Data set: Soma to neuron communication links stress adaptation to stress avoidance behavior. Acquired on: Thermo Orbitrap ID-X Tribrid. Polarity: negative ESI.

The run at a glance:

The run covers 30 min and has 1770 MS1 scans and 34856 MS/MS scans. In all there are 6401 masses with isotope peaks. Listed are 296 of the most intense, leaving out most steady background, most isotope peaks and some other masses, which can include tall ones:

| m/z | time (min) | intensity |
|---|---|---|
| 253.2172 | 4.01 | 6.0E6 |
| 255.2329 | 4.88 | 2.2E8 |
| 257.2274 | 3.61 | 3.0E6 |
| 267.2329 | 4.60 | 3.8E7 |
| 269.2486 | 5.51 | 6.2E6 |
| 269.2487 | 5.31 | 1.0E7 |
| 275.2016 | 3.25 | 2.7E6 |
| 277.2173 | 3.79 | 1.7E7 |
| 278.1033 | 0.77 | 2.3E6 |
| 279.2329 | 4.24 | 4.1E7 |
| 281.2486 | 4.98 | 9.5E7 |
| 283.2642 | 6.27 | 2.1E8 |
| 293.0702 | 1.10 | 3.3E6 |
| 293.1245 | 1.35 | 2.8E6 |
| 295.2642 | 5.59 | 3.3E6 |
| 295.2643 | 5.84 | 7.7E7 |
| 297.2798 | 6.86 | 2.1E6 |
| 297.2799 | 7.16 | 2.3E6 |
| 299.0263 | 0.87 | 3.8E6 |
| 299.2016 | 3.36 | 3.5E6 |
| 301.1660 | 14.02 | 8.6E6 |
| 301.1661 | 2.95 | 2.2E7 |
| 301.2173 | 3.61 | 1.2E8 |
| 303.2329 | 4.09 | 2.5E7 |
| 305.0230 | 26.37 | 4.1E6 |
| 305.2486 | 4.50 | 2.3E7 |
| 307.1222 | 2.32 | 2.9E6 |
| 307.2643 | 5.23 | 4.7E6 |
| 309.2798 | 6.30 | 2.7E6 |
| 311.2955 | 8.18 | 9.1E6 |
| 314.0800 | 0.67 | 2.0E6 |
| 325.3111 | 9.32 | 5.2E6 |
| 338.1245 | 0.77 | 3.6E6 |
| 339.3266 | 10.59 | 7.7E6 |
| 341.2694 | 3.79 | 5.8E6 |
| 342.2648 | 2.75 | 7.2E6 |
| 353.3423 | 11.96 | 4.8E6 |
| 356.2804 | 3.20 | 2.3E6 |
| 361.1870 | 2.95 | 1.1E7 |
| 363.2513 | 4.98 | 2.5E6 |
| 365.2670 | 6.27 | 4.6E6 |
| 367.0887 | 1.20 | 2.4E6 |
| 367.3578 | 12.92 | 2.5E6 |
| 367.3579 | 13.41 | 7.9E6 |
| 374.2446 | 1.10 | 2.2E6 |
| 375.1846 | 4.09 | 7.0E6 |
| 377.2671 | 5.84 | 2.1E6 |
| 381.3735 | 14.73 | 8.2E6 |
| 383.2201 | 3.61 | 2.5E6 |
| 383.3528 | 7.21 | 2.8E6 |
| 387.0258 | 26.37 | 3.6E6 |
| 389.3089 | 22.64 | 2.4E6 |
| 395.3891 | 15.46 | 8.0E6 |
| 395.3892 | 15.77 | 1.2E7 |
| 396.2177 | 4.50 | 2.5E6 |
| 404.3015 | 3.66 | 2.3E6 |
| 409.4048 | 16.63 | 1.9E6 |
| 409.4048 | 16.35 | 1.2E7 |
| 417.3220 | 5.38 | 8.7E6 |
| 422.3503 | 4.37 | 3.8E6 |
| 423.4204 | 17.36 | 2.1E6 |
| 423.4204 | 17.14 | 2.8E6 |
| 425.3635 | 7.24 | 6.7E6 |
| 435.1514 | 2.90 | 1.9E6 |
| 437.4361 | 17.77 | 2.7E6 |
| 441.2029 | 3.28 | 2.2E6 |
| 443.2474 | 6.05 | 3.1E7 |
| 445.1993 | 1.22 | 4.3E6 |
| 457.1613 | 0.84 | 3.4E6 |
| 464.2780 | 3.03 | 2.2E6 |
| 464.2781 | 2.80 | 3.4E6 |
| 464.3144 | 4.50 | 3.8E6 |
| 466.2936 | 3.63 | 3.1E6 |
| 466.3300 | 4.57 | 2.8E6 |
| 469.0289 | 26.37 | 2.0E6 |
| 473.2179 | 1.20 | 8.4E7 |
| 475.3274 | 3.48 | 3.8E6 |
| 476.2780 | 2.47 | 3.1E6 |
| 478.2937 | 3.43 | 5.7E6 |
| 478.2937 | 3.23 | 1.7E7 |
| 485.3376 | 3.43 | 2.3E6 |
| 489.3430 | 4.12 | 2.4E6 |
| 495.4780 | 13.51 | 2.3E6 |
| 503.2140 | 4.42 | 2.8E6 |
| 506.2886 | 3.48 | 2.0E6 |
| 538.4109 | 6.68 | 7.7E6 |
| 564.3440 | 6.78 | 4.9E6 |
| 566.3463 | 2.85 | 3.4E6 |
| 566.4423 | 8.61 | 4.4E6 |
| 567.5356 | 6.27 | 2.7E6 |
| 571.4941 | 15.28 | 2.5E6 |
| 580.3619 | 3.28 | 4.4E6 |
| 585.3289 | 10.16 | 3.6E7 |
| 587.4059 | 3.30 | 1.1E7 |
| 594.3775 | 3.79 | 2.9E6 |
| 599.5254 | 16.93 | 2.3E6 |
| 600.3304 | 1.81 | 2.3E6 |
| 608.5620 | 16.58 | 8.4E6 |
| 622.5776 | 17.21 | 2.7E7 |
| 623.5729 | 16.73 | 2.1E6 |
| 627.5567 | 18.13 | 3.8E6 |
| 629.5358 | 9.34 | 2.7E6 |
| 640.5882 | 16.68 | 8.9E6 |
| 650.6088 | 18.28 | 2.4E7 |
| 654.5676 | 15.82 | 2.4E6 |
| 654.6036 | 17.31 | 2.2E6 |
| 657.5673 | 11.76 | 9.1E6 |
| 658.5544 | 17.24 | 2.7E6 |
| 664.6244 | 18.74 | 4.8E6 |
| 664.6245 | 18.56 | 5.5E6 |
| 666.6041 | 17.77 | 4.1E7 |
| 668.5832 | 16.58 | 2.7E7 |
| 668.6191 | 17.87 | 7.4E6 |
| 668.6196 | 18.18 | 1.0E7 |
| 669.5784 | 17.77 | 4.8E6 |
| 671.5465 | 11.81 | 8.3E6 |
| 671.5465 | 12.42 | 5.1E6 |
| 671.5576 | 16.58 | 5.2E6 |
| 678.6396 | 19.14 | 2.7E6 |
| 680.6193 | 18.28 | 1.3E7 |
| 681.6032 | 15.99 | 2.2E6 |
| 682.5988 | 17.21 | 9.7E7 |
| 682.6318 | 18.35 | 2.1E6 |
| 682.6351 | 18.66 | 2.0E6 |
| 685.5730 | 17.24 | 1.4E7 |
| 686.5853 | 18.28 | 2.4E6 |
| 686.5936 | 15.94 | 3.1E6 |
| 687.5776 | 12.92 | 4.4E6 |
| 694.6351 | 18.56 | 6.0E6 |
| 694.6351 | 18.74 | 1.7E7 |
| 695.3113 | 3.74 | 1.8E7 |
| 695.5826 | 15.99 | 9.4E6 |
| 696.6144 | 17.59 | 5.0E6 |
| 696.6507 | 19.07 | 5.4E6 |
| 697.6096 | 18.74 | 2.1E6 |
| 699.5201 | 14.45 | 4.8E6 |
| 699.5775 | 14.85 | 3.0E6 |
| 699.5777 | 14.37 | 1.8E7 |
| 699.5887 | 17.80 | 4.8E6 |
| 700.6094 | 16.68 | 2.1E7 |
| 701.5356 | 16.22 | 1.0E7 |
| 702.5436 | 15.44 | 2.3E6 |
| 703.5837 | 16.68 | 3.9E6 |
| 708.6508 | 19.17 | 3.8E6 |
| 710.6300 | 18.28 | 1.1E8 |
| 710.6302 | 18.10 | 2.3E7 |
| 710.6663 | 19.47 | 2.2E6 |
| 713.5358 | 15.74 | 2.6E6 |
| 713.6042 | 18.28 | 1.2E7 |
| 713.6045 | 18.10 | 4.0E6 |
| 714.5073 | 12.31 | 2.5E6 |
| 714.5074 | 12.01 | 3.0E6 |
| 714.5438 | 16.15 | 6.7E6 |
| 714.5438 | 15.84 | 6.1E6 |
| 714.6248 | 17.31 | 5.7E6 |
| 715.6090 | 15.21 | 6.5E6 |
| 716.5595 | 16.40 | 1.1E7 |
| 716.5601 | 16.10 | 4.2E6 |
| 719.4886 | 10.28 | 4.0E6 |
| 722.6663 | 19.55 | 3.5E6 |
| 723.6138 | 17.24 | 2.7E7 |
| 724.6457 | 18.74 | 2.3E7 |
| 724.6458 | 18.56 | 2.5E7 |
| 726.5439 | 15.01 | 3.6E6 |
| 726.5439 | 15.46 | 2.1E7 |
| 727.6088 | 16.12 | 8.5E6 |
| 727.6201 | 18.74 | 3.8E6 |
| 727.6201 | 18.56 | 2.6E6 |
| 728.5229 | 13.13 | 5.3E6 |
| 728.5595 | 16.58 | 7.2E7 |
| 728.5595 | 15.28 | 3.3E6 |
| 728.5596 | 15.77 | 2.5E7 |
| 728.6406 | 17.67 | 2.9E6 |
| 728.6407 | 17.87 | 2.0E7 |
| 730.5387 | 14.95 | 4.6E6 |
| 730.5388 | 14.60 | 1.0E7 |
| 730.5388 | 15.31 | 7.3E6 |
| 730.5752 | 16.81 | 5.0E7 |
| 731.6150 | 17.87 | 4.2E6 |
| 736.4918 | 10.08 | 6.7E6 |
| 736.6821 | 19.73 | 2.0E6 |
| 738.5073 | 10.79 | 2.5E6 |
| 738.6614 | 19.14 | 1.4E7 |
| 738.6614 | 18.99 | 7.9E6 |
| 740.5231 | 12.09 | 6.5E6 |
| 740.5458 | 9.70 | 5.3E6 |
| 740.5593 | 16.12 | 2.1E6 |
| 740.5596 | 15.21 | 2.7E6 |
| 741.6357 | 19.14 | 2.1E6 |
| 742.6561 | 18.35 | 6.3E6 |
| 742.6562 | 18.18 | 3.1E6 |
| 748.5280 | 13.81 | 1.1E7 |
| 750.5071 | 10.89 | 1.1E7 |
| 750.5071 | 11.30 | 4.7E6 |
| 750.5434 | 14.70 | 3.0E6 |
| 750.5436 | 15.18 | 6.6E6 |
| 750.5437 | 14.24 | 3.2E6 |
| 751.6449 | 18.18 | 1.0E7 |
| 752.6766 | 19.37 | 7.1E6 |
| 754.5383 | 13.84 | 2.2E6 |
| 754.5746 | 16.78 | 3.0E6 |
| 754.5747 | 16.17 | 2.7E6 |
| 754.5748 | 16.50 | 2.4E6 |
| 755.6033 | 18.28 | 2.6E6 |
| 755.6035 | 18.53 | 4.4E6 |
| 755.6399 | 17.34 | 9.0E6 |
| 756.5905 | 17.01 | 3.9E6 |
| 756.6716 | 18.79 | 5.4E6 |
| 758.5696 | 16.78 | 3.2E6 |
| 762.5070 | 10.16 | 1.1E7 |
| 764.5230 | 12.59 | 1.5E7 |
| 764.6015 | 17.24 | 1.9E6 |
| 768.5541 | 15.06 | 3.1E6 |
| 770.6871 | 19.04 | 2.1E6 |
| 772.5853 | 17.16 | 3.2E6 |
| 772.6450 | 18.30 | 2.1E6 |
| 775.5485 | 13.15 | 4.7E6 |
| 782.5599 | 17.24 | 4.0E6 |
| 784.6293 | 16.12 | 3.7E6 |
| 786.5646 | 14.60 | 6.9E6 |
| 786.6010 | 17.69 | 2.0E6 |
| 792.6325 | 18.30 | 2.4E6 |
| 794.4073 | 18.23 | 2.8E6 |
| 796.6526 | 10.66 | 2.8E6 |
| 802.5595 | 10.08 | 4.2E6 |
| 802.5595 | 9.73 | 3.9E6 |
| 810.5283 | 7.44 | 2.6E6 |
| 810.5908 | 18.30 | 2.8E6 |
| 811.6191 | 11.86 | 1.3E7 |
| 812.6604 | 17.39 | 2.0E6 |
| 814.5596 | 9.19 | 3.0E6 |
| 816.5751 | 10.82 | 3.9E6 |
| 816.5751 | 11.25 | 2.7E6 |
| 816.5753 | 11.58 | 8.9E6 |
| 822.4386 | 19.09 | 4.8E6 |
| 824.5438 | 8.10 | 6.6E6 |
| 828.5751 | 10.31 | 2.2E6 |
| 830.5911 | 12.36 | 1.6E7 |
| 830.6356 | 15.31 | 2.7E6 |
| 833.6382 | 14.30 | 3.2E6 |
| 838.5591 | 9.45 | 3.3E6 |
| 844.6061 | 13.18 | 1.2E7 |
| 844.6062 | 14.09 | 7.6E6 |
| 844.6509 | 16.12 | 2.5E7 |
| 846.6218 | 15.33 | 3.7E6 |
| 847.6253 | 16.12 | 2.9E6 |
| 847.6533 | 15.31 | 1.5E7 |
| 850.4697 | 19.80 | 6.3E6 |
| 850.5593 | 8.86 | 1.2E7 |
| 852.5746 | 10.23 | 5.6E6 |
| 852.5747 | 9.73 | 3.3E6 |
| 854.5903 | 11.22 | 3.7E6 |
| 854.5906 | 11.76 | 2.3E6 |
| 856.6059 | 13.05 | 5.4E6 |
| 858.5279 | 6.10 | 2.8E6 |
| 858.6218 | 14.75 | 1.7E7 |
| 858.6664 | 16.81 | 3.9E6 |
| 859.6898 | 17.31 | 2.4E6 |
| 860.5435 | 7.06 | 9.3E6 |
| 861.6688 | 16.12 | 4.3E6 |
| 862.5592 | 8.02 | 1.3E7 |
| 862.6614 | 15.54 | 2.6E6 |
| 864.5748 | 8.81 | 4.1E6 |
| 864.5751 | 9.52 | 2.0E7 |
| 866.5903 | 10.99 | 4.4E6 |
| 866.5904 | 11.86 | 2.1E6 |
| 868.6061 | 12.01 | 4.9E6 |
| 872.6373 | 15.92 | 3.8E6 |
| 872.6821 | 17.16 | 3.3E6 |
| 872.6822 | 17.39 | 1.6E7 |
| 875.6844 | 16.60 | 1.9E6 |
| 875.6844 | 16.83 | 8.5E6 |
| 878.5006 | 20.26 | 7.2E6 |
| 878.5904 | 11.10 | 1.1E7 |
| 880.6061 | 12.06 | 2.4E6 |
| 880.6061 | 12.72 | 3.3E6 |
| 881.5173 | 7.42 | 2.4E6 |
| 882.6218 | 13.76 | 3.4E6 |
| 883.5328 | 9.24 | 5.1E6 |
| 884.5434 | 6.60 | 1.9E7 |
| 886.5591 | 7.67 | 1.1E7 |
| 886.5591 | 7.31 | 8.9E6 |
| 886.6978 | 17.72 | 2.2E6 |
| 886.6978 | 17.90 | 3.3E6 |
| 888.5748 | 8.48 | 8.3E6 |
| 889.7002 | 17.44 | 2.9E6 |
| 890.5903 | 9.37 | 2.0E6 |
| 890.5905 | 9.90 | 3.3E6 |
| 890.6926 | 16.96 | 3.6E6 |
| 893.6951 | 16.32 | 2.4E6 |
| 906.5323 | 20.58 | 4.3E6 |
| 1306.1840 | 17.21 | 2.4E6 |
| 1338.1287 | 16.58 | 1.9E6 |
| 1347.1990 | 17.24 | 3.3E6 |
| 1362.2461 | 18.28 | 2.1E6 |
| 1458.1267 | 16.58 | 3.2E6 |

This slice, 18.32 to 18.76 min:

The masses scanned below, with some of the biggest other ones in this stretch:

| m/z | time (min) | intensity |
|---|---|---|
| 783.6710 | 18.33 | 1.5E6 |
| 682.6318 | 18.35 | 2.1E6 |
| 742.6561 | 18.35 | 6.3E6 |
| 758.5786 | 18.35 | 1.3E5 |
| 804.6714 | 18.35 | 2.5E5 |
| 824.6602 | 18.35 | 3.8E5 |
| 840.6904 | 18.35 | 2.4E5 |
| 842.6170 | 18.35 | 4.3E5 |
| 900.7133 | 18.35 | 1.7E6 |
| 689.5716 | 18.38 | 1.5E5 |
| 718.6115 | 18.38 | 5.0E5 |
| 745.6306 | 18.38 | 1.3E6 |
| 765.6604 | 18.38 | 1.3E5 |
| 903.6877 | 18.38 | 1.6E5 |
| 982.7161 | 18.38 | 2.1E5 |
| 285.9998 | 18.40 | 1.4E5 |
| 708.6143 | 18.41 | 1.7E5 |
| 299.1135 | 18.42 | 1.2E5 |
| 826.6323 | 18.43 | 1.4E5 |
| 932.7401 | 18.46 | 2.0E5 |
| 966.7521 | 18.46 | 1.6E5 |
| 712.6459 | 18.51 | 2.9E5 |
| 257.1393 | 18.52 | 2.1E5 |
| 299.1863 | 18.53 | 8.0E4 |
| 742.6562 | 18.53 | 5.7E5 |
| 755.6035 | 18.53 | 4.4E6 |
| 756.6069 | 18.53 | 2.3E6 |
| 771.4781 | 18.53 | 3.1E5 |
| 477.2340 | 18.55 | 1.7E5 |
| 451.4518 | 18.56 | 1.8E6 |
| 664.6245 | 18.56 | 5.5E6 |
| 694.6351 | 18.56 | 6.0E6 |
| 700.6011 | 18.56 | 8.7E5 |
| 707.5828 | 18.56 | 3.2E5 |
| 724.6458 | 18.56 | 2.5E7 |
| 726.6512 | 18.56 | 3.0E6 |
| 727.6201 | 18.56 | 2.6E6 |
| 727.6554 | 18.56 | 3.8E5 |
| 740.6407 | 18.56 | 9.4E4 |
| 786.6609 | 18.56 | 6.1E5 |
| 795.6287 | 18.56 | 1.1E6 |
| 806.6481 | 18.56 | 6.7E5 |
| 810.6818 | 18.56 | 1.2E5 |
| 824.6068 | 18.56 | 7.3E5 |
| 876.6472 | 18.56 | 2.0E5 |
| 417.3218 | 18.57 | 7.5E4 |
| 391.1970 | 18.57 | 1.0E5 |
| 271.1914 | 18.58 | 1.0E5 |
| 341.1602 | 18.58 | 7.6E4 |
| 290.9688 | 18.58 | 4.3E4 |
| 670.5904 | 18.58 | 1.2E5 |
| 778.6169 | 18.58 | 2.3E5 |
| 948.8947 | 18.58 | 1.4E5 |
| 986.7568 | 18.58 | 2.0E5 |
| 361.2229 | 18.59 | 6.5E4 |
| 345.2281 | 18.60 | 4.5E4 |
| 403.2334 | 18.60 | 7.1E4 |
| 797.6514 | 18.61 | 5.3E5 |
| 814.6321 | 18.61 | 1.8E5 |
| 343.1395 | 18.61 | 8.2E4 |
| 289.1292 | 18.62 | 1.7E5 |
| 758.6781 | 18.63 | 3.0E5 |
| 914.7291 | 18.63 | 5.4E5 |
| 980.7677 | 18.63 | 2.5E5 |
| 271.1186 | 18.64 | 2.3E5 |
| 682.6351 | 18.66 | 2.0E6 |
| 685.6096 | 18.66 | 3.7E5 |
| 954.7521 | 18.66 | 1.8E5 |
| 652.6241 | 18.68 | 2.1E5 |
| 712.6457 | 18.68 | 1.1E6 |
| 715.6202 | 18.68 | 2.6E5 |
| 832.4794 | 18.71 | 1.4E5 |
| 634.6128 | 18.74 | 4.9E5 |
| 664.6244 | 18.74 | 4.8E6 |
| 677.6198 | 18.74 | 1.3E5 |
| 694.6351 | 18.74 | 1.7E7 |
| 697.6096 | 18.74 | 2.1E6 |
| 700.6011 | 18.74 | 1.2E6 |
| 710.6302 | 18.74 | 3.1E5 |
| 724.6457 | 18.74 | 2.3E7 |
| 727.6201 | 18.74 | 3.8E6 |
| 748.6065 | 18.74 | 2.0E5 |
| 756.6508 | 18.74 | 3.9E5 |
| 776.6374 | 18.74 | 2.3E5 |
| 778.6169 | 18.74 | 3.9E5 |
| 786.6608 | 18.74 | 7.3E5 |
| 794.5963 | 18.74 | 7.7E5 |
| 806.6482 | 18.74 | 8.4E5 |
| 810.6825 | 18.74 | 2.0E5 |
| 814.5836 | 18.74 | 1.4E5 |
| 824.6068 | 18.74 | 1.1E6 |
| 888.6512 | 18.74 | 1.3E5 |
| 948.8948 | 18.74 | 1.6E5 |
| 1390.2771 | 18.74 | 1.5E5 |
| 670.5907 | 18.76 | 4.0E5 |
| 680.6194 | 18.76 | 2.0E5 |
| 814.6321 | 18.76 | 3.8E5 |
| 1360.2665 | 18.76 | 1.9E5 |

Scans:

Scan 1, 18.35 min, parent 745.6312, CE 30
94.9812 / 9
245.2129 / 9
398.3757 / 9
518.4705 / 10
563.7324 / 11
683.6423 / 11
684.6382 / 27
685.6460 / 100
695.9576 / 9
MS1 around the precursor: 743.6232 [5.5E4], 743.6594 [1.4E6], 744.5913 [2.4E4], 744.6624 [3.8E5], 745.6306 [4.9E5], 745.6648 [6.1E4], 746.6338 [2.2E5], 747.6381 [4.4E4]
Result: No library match. Ranked ion formulas (unconfirmed): C42H85N2O8- 0.28.

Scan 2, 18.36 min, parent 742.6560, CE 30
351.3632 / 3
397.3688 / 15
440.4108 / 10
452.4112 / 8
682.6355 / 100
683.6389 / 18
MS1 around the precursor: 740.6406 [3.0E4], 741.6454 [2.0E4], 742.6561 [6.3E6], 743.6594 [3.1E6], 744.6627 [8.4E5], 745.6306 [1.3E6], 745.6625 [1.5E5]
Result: [M+CH3COO]- of Cer 42:0;O4, C42H85NO5. Confidence 0.99.

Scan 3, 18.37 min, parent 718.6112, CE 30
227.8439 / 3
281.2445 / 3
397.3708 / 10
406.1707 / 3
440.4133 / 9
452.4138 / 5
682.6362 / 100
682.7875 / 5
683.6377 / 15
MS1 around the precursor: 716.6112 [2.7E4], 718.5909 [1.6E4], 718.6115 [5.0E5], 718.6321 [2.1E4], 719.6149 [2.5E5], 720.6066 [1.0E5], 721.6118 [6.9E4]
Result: Elutes with scan 2, and together they fit one molecule, C42H85NO5, as [M+CH3COO]- there and [M+Cl]- here. The ion is then C42H85ClNO5-.

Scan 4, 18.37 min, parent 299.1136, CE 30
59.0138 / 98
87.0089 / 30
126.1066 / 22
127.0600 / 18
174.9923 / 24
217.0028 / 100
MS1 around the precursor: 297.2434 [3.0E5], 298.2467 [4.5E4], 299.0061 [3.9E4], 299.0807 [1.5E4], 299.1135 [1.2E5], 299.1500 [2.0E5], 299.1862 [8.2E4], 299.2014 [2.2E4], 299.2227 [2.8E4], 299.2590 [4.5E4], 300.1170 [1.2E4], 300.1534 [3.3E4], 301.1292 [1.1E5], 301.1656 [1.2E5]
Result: Ion formula probably C14H19O7-. A better scan would help confirm this. The spectrum may be mixed.

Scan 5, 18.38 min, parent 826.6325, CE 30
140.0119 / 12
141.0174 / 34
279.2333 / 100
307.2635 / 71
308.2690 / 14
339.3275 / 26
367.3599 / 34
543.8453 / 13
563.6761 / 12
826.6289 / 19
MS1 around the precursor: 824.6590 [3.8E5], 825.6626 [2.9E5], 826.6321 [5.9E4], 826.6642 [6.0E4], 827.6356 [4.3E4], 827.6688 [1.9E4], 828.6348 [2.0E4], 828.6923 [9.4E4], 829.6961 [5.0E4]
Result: Probably PE 42:2, C47H90NO8P, as [M-H]-. Confidence 0.88. The spectrum may be mixed.

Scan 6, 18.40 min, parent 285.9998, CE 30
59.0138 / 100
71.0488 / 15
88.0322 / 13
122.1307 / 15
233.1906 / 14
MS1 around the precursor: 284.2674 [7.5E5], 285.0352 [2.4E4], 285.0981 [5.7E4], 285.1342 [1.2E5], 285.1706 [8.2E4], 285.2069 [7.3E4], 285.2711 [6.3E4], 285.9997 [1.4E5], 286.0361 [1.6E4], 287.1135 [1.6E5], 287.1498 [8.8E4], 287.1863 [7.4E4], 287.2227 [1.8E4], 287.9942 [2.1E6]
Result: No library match. Ranked ion formulas (unconfirmed): C6H10ClN3O6P- 0.15; C7H10Cl2N3O5- 0.09. The spectrum may be mixed.

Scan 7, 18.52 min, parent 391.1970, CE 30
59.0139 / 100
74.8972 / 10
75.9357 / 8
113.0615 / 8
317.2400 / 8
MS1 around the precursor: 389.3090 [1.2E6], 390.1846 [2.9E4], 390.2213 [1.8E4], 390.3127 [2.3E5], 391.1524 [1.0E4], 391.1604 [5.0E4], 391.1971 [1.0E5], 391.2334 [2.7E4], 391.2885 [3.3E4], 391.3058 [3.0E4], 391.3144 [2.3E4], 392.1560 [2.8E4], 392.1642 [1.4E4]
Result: The ion is C18H31O9-. Confidence 0.90.

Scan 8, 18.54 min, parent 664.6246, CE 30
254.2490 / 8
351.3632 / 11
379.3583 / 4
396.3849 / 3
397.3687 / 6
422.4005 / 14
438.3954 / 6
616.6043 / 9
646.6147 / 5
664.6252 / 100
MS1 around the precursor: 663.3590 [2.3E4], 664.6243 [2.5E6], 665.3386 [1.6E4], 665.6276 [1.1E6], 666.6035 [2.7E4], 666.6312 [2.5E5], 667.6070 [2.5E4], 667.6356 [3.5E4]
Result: Fragment formulas: 422.4005 C27H52NO2-, 351.3632 C24H47O-. The ion is C42H82NO4-. Confidence 1.00.

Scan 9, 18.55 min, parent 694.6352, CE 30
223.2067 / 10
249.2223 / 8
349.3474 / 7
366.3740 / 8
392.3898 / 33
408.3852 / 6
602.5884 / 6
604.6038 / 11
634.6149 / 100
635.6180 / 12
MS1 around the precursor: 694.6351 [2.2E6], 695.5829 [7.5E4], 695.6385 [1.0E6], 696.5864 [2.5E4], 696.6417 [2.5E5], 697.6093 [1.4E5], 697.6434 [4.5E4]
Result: C41H81NO3, [M+CH3COO]-: Cer 41:1;O2 or an isomer (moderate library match).

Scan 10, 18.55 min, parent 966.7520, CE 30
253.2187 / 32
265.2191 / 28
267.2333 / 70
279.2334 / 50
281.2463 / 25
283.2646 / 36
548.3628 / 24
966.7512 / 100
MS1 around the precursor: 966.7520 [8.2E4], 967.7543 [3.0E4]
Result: Ion formula probably C56H105NO9P-. Confidence 0.76.

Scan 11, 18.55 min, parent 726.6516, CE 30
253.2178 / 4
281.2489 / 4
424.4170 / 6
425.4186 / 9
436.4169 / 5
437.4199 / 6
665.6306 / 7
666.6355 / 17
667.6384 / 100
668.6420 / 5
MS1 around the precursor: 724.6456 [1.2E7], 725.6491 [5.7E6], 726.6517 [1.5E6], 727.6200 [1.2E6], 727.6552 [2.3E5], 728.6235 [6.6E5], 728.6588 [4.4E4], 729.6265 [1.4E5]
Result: Ion formula probably C44H86NO6-. What was isolated is the M+2 isotope of that ion.

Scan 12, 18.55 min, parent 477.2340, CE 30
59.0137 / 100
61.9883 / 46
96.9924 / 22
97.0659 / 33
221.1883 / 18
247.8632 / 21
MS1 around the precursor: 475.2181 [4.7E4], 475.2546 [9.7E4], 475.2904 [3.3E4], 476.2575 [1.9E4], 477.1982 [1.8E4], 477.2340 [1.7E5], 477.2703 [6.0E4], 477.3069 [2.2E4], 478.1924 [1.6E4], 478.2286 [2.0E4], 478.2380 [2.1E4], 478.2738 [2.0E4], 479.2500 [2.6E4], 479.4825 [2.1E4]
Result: Ion formula probably C22H37O11-. A better scan would help confirm this. Confidence 0.84.

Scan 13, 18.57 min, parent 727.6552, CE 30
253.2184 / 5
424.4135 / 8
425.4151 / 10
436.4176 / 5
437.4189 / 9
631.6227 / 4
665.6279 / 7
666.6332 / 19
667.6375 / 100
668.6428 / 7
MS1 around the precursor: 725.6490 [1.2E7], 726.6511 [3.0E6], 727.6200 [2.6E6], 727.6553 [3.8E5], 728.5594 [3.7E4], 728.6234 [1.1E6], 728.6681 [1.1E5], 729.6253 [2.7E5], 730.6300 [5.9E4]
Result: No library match. Ranked ion formulas (unconfirmed): C43H87N2O6- 0.10. The spectrum may be mixed.

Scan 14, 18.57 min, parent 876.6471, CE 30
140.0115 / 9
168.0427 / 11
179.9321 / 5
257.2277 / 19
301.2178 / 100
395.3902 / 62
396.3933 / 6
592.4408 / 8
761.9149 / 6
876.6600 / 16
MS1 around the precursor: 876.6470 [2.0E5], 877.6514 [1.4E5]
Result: Fragment formulas: 395.3902 C26H51O2-, 301.2178 C20H29O2-, 257.2277 C19H29-, 168.0427 C4H11NO4P-, 140.0115 C2H7NO4P-. Lipid: PE 20:5_26:0 (C51H92NO8P, [M-H]-).

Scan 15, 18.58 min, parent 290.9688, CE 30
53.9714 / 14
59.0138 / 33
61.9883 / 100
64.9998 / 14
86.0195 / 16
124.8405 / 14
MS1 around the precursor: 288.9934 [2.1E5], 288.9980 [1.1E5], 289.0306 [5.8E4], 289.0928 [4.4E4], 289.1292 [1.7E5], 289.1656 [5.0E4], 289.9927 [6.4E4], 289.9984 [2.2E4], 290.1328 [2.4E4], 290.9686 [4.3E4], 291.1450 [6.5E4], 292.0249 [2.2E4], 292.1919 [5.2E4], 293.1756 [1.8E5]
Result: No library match. Ranked ion formulas (unconfirmed): C8H5Cl2N4O4- 0.30. The spectrum may be mixed.

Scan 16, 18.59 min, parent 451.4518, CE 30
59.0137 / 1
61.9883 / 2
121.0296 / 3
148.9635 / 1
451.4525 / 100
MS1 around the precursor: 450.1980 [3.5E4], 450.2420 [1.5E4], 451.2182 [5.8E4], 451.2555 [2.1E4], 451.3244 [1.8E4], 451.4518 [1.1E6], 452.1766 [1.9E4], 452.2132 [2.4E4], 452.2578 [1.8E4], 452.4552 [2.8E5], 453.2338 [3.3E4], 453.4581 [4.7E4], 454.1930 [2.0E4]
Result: The ion is C30H59O2-.

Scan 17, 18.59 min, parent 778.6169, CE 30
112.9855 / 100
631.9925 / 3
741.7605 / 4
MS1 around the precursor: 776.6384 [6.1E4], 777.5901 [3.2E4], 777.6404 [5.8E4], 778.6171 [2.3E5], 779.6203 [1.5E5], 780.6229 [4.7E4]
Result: Elutes with scan 8, and together they fit one molecule, C42H83NO4, as [M-H]- there and [M+CF3COO]- here. A weak lead: Cer 42:1;O3, C42H83NO4, [M+CF3COO]-. Another ion of the same compound would help confirm this. Confidence 0.62.

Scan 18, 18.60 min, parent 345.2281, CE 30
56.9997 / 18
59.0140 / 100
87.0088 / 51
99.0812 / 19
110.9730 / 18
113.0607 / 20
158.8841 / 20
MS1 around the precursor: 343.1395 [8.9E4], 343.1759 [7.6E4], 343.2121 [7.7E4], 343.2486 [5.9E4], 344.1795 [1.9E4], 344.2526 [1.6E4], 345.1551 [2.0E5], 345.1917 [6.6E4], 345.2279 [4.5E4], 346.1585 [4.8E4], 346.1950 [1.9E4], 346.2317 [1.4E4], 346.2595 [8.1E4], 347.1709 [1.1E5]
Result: Ion formula probably C18H33O6-. Confidence 0.85. The spectrum may be mixed.

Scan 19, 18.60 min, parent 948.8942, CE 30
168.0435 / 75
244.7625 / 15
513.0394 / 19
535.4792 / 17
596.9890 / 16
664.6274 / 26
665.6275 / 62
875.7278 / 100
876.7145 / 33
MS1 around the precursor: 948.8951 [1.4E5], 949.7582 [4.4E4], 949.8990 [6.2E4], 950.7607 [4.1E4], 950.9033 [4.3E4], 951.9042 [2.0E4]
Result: Ion formula probably C60H118NO6-. A better scan would help confirm this.

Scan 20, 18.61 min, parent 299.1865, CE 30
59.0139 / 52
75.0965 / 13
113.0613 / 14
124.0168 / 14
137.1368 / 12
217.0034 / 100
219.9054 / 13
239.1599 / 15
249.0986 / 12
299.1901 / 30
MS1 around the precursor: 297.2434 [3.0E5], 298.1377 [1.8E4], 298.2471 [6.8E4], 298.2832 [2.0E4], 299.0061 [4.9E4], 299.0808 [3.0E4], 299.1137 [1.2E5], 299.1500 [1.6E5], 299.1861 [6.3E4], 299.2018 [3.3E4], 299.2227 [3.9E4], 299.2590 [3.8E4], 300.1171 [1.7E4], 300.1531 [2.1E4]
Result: Ion formula probably C16H27O5-. A better scan would help confirm this. Some main peaks are unassigned, so the spectrum may be mixed. The spectrum may be mixed.

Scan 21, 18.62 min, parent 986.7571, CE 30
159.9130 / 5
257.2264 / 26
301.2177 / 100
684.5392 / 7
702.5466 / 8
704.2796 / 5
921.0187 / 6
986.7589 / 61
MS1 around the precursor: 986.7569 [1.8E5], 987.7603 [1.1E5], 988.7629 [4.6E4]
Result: [M-H]- of C59H106NO8P; a weak lead is CCC=CCC=CCC=CCC=CCC=CCCCC(=O)OC(COC=CCCCCCCCCCCCCCCCC)COP(=O)(O)OCCNC(=O)CCCCCCCCCCCCCCC or something close to it. Confidence 0.53. Likely class: Glycerophospholipids.
Possible structures for C59H106NO8P [M-H]- (probability): CCC=CCC=CCC=CCC=CCC=CCCCC(=O)OC(COC=CCCCCCCCCCCCCCCCC)COP(=O)(O)OCCNC(=O)CCCCCCCCCCCCCCC, p=0.12; CCC=CCC=CCC=CCC=CCC=CCCCC(=O)OC(COC=CCCCCCCCCCCCCCC)COP(=O)(O)OCCNC(=O)CCCCCCCCCCCCCCCCC, p=0.06; other, p=0.82

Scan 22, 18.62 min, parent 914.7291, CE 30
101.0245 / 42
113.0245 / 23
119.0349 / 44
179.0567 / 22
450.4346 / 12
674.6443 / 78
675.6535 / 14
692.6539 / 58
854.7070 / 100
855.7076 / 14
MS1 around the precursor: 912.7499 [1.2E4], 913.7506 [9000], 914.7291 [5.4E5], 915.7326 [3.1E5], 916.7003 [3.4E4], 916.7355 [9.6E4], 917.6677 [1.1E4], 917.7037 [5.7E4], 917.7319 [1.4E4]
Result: Likely formula C50H97NO9 ([M+CH3COO]-, ion C52H100NO11-). Confidence 0.98.

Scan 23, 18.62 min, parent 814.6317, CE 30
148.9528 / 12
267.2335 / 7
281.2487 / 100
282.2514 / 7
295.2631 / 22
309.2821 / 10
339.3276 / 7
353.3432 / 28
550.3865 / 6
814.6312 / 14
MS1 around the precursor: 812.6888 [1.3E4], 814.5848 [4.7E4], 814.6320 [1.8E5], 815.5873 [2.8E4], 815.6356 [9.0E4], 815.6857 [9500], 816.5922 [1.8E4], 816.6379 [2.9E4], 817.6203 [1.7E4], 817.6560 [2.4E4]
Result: Peaks explained: 353.3432 C23H45O2-, 339.3276 C22H43O2-, 281.2487 C18H33O2-, 267.2335 C17H31O2-. Level 3: PE 18:1_23:0 | C46H90NO8P | [M-H]-.

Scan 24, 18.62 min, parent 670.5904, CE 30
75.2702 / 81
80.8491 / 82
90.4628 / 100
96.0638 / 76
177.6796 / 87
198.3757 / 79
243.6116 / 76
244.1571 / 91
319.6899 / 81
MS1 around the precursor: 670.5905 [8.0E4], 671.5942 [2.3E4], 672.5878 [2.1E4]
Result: Elutes with scan 9, and together they fit one molecule, C41H81NO3, as [M+CH3COO]- there and [M+Cl]- here. So this ion is probably C41H81ClNO3-.

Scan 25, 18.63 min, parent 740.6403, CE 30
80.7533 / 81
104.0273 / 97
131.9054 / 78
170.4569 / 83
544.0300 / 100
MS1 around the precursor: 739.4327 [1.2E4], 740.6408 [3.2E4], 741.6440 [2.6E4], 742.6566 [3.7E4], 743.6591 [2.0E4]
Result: Ion formula probably C44H86NO7-. Another ion of the same compound would help confirm this. Some main peaks are unassigned, so the spectrum may be mixed.

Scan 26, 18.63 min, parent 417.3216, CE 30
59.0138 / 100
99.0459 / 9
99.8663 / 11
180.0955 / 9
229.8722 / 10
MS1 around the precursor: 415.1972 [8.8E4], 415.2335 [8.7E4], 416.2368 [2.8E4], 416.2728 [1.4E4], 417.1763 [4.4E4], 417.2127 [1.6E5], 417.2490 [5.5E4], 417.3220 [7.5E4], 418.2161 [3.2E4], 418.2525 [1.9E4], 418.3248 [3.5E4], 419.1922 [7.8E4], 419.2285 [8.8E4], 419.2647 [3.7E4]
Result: The ion is C23H45O6-. Confidence 0.90.

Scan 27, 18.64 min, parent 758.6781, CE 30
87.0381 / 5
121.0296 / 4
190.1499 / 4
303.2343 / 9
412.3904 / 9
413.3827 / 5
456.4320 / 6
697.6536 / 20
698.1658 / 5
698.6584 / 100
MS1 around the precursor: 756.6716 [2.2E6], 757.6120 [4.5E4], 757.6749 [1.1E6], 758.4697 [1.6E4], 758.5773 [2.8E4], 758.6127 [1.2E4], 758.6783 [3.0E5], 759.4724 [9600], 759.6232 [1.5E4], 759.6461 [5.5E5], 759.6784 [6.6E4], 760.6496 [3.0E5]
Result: Ion formula probably C45H90NO7-. What was isolated is the M+2 isotope of that ion.

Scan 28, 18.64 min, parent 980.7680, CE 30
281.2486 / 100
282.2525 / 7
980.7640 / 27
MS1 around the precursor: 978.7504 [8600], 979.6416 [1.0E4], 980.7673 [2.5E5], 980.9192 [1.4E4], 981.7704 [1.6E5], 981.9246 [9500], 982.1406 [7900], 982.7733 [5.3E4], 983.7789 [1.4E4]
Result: Likely formula C57H108NO9P ([M-H]-, ion C57H107NO9P-). Confidence 0.83.
Possible structures for C57H108NO9P [M-H]- (probability): CCCCCCCCC=CCCCCCCCC(=O)NCCOP(=O)(O)OCC(COC(=O)CCCCCCCC=CCCCCCCCC)OC(=O)CCCCCCCCCCCCCCC, p=0.10; CCCCCCCCC=CCCCCCCCC(=O)NCCOP(=O)(O)OCC(COC(=O)CCCCCCCCCCCCCCC)OC(=O)CCCCCCCC=CCCCCCCCC, p=0.09; CCCCCCCCC=CCCCCCCCC(=O)OCC(COP(=O)(O)OCCNC(=O)CCCCCCCCCCCCCCC)OC(=O)CCCCCCCC=CCCCCCCCC, p=0.03; other, p=0.78

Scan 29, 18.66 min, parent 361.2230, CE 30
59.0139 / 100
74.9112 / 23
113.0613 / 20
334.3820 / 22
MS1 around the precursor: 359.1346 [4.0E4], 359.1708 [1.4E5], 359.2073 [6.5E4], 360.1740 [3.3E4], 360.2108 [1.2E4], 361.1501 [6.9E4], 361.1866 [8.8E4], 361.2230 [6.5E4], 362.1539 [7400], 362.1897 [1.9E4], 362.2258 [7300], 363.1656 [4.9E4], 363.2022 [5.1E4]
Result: The ion is C18H33O7-. Confidence 0.93.

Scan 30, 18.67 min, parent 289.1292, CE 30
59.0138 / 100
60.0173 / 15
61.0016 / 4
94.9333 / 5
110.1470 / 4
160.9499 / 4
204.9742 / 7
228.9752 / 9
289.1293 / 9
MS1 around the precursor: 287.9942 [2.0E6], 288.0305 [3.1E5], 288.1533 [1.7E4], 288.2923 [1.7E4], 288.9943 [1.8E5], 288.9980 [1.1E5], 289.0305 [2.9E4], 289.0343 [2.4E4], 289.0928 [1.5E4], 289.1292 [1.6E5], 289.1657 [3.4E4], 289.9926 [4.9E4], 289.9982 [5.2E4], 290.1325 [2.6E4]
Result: Ion formula probably C13H21O7-. A better scan would help confirm this. Confidence 0.79. The spectrum may be mixed.

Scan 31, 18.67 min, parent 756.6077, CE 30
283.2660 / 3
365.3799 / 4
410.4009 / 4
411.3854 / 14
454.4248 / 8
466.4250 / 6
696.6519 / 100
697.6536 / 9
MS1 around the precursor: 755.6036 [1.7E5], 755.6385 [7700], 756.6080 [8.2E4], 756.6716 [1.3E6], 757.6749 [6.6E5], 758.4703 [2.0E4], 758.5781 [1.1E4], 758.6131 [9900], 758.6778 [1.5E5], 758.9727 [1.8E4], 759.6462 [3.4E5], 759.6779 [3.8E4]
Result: Ion formula probably C44H83O9-. What was isolated is the M+1 isotope of that ion. The spectrum may be mixed.

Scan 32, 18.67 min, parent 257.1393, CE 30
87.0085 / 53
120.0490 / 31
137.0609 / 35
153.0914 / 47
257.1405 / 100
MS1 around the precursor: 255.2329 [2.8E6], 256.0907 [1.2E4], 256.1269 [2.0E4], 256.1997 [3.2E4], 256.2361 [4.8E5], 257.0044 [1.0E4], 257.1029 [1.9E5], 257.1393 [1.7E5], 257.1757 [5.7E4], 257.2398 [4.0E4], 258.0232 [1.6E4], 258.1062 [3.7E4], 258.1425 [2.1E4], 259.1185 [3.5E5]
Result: The ion is C13H21O5-. Confidence 0.94.

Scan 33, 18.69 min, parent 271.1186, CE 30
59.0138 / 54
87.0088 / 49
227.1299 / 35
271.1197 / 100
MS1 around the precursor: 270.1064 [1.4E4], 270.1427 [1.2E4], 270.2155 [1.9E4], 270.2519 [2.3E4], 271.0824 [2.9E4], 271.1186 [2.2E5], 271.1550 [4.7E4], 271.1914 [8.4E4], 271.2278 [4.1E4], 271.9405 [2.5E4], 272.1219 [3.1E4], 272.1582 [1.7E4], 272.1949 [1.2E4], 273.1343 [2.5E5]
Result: The ion is C13H19O6-. Confidence 0.99.

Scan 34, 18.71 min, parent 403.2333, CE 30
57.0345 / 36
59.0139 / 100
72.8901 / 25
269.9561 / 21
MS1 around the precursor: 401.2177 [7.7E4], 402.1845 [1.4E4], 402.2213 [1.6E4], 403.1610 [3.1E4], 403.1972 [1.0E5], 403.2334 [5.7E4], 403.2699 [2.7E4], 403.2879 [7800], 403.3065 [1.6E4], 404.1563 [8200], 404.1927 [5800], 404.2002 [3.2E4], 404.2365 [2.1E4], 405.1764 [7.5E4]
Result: The ion is C20H35O8-. Confidence 0.96.

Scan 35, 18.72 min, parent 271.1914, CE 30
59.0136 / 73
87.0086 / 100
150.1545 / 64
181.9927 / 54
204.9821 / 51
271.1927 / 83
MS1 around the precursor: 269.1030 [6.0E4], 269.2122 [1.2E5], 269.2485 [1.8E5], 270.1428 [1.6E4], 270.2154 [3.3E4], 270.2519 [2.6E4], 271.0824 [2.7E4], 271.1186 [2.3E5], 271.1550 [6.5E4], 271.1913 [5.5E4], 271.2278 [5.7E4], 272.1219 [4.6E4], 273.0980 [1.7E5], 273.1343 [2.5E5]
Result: The ion is C15H27O4-. Confidence 0.90.

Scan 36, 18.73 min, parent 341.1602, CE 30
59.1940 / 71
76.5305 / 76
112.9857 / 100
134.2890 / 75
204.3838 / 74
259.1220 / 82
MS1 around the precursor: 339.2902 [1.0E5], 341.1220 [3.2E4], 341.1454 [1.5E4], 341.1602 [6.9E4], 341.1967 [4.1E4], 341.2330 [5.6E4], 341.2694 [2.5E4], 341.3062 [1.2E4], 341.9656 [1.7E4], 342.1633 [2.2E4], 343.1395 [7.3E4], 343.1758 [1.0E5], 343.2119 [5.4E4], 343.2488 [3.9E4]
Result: Ion formula probably C17H25O7-. A better scan would help confirm this. Some main peaks are unassigned, so the spectrum may be mixed. The spectrum may be mixed.

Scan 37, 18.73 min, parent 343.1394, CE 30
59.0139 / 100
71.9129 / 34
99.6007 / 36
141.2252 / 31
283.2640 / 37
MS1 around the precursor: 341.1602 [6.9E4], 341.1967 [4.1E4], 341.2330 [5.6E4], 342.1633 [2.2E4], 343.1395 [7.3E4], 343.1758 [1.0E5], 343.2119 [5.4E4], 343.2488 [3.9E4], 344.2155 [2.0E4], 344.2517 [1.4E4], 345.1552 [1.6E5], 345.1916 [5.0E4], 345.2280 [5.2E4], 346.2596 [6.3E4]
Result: Ion formula probably C16H23O8-. Some main peaks are unassigned, so the spectrum may be mixed. The spectrum may be mixed.

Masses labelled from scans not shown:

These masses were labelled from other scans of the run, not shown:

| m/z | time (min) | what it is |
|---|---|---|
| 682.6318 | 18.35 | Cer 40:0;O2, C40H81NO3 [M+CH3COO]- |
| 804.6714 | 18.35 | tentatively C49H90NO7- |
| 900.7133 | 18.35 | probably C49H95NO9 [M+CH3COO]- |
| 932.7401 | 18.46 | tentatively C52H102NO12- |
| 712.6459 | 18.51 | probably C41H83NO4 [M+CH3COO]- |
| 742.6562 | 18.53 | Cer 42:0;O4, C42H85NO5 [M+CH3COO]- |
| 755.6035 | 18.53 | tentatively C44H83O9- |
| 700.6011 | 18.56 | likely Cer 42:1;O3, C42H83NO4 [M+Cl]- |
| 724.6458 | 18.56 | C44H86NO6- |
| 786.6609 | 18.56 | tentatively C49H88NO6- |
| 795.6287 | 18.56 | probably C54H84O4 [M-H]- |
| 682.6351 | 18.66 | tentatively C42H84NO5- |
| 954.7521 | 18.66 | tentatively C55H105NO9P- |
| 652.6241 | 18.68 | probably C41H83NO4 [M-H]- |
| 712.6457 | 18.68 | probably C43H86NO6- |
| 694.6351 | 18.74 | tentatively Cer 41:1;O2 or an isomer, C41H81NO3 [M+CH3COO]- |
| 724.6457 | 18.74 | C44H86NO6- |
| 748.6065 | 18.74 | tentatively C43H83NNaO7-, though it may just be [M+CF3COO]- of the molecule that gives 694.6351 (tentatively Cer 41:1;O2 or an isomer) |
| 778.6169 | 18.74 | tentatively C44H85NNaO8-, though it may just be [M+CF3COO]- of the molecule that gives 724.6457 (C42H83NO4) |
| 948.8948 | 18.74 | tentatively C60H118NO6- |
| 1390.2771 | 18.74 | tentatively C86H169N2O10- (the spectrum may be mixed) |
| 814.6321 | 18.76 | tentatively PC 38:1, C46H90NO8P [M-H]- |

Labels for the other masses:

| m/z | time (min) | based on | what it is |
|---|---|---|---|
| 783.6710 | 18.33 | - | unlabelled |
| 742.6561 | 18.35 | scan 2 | Cer 42:0;O4, C42H85NO5 [M+CH3COO]- |
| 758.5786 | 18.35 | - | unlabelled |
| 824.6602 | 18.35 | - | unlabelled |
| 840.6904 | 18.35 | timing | probably [M-H]- of the molecule that gives 900.7133 (C49H95NO9) |
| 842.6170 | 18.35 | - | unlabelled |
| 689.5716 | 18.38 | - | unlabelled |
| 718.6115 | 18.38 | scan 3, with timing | probably [M+Cl]- of the molecule that gives 742.6561 (Cer 42:0;O4) |
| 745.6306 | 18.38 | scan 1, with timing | probably [M+NO3]- of the molecule that gives 742.6561 (Cer 42:0;O4) |
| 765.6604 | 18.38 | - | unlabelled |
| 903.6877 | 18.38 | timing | probably [M+NO3]- of the molecule that gives 900.7133 (C49H95NO9) |
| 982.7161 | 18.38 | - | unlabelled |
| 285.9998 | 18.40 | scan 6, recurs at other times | unlabelled (perhaps background, or a peak's tail) |
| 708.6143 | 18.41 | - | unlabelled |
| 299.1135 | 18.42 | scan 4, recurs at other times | tentatively C14H19O7- (the spectrum may be mixed) (perhaps background, or a peak's tail) |
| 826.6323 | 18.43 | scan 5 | likely PE 42:2, C47H90NO8P [M-H]- (the spectrum may be mixed) |
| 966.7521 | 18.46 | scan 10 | tentatively C56H105NO9P- |
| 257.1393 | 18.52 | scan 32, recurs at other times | C13H21O5- (perhaps background, or a peak's tail) |
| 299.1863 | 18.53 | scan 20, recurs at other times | tentatively C16H27O5- (the spectrum may be mixed) (perhaps background, or a peak's tail) |
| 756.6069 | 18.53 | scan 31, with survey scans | probably an isotope peak of 755.6035 |
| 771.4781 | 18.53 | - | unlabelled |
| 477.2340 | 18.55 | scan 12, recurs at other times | tentatively C22H37O11- (perhaps background, or a peak's tail) |
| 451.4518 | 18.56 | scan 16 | probably C30H59O2- |
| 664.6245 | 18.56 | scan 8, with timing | probably [M-H]- of the molecule that gives 700.6011 (likely Cer 42:1;O3) |
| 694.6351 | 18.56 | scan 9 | tentatively Cer 41:1;O2 or an isomer, C41H81NO3 [M+CH3COO]- |
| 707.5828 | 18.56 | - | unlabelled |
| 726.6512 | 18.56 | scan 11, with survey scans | probably an isotope peak of 724.6458 |
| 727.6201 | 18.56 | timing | probably [M+NO3]- of the molecule that gives 700.6011 (likely Cer 42:1;O3) |
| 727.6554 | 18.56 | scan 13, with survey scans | probably an isotope peak of 724.6458 |
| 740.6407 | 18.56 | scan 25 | tentatively C44H86NO7- (the spectrum may be mixed) |
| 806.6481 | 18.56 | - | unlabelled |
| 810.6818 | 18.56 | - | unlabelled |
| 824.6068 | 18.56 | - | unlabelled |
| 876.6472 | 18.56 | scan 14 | PE 20:5_26:0, C51H92NO8P [M-H]- |
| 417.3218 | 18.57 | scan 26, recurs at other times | C23H45O6- (perhaps background, or a peak's tail) |
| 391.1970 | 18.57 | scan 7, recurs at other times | C18H31O9- (perhaps background, or a peak's tail) |
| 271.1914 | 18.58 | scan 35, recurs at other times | C15H27O4- (perhaps background, or a peak's tail) |
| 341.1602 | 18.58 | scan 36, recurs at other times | tentatively C17H25O7- (the spectrum may be mixed) (perhaps background, or a peak's tail) |
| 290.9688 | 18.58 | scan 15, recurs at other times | unlabelled (perhaps background, or a peak's tail) |
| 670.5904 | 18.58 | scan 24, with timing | probably [M+Cl]- of the molecule that gives 694.6351 (tentatively Cer 41:1;O2 or an isomer) |
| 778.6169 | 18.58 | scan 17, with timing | probably [M+CF3COO]- of the molecule that gives 700.6011 (likely Cer 42:1;O3) |
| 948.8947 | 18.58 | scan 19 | tentatively C60H118NO6- |
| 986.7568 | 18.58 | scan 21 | tentatively CCC=CCC=CCC=CCC=CCC=CCCCC(=O)OC(COC=CCCCCCCCCCCCCCCCC)COP(=O)(O)OCCNC(=O)CCCCCCCCCCCCCCC or an isomer, C59H106NO8P [M-H]- |
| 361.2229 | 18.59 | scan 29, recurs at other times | C18H33O7- (perhaps background, or a peak's tail) |
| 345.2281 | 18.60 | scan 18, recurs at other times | tentatively C18H33O6- (the spectrum may be mixed) (perhaps background, or a peak's tail) |
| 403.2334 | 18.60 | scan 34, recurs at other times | C20H35O8- (perhaps background, or a peak's tail) |
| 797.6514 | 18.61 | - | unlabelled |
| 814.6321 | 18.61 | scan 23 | PE 18:1_23:0, C46H90NO8P [M-H]- |
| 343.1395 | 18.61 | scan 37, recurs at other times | tentatively C16H23O8- (the spectrum may be mixed) (perhaps background, or a peak's tail) |
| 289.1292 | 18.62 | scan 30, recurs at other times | tentatively C13H21O7- (the spectrum may be mixed) (perhaps background, or a peak's tail) |
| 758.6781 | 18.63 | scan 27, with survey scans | probably an isotope peak of 756.6716 |
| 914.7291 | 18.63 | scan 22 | probably C50H97NO9 [M+CH3COO]- |
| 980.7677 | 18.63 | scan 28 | probably C57H108NO9P [M-H]- |
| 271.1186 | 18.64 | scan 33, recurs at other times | C13H19O6- (perhaps background, or a peak's tail) |
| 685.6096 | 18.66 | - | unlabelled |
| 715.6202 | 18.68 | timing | probably [M+NO3]- of the molecule that gives 652.6241 (C41H83NO4) |
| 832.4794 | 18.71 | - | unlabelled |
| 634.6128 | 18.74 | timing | probably [M-H]- of the molecule that gives 694.6351 (tentatively Cer 41:1;O2 or an isomer) |
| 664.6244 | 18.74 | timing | probably [M-H]- of the molecule that gives 724.6457 (C42H83NO4) |
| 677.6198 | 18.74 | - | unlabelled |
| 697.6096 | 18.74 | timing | probably [M+NO3]- of the molecule that gives 694.6351 (tentatively Cer 41:1;O2 or an isomer) |
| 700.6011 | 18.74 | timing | probably [M+Cl]- of the molecule that gives 724.6457 (C42H83NO4) |
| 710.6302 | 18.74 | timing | probably [M+HCOO]- of the molecule that gives 724.6457 (C42H83NO4) |
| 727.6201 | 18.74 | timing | probably [M+NO3]- of the molecule that gives 724.6457 (C42H83NO4) |
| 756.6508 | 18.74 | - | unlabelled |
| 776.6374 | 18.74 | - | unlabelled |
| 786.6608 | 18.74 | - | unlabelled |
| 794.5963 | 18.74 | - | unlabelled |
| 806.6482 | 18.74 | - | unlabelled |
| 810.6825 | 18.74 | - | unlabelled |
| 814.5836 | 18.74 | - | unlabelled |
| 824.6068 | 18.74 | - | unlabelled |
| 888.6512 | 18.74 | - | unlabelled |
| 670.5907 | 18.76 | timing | probably [M+Cl]- of the molecule that gives 694.6351 (tentatively Cer 41:1;O2 or an isomer) |
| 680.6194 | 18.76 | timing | probably [M+HCOO]- of the molecule that gives 694.6351 (tentatively Cer 41:1;O2 or an isomer) |
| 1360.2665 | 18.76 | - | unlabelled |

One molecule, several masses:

- At 18.35 min, 3 masses probably come from one molecule, Cer 42:0;O4 (C42H85NO5): 742.6561 [M+CH3COO]-, 718.6115 [M+Cl]- and 745.6306 [M+NO3]-.
- At 18.35 min, 3 masses probably come from one molecule, C49H95NO9: 900.7133 [M+CH3COO]-, 840.6904 [M-H]- and 903.6877 [M+NO3]-.
- At 18.56 min, 4 masses probably come from one molecule, likely Cer 42:1;O3 (C42H83NO4): 700.6011 [M+Cl]-, 664.6245 [M-H]-, 727.6201 [M+NO3]- and 778.6169 [M+CF3COO]-.
- At 18.56 min, 2 masses probably come from one molecule, tentatively Cer 41:1;O2 or an isomer (C41H81NO3): 694.6351 [M+CH3COO]- and 670.5904 [M+Cl]-.
- At 18.68 min, 2 masses probably come from one molecule, C41H83NO4: 652.6241 [M-H]- and 715.6202 [M+NO3]-.
- At 18.74 min, 5 masses probably come from one molecule, tentatively Cer 41:1;O2 or an isomer (C41H81NO3): 694.6351 [M+CH3COO]-, 634.6128 [M-H]-, 680.6194 [M+HCOO]-, 670.5907 [M+Cl]- and 697.6096 [M+NO3]-.
- At 18.74 min, 5 masses probably come from one molecule, C42H83NO4: 724.6457 [M+CH3COO]-, 664.6244 [M-H]-, 710.6302 [M+HCOO]-, 700.6011 [M+Cl]- and 727.6201 [M+NO3]-.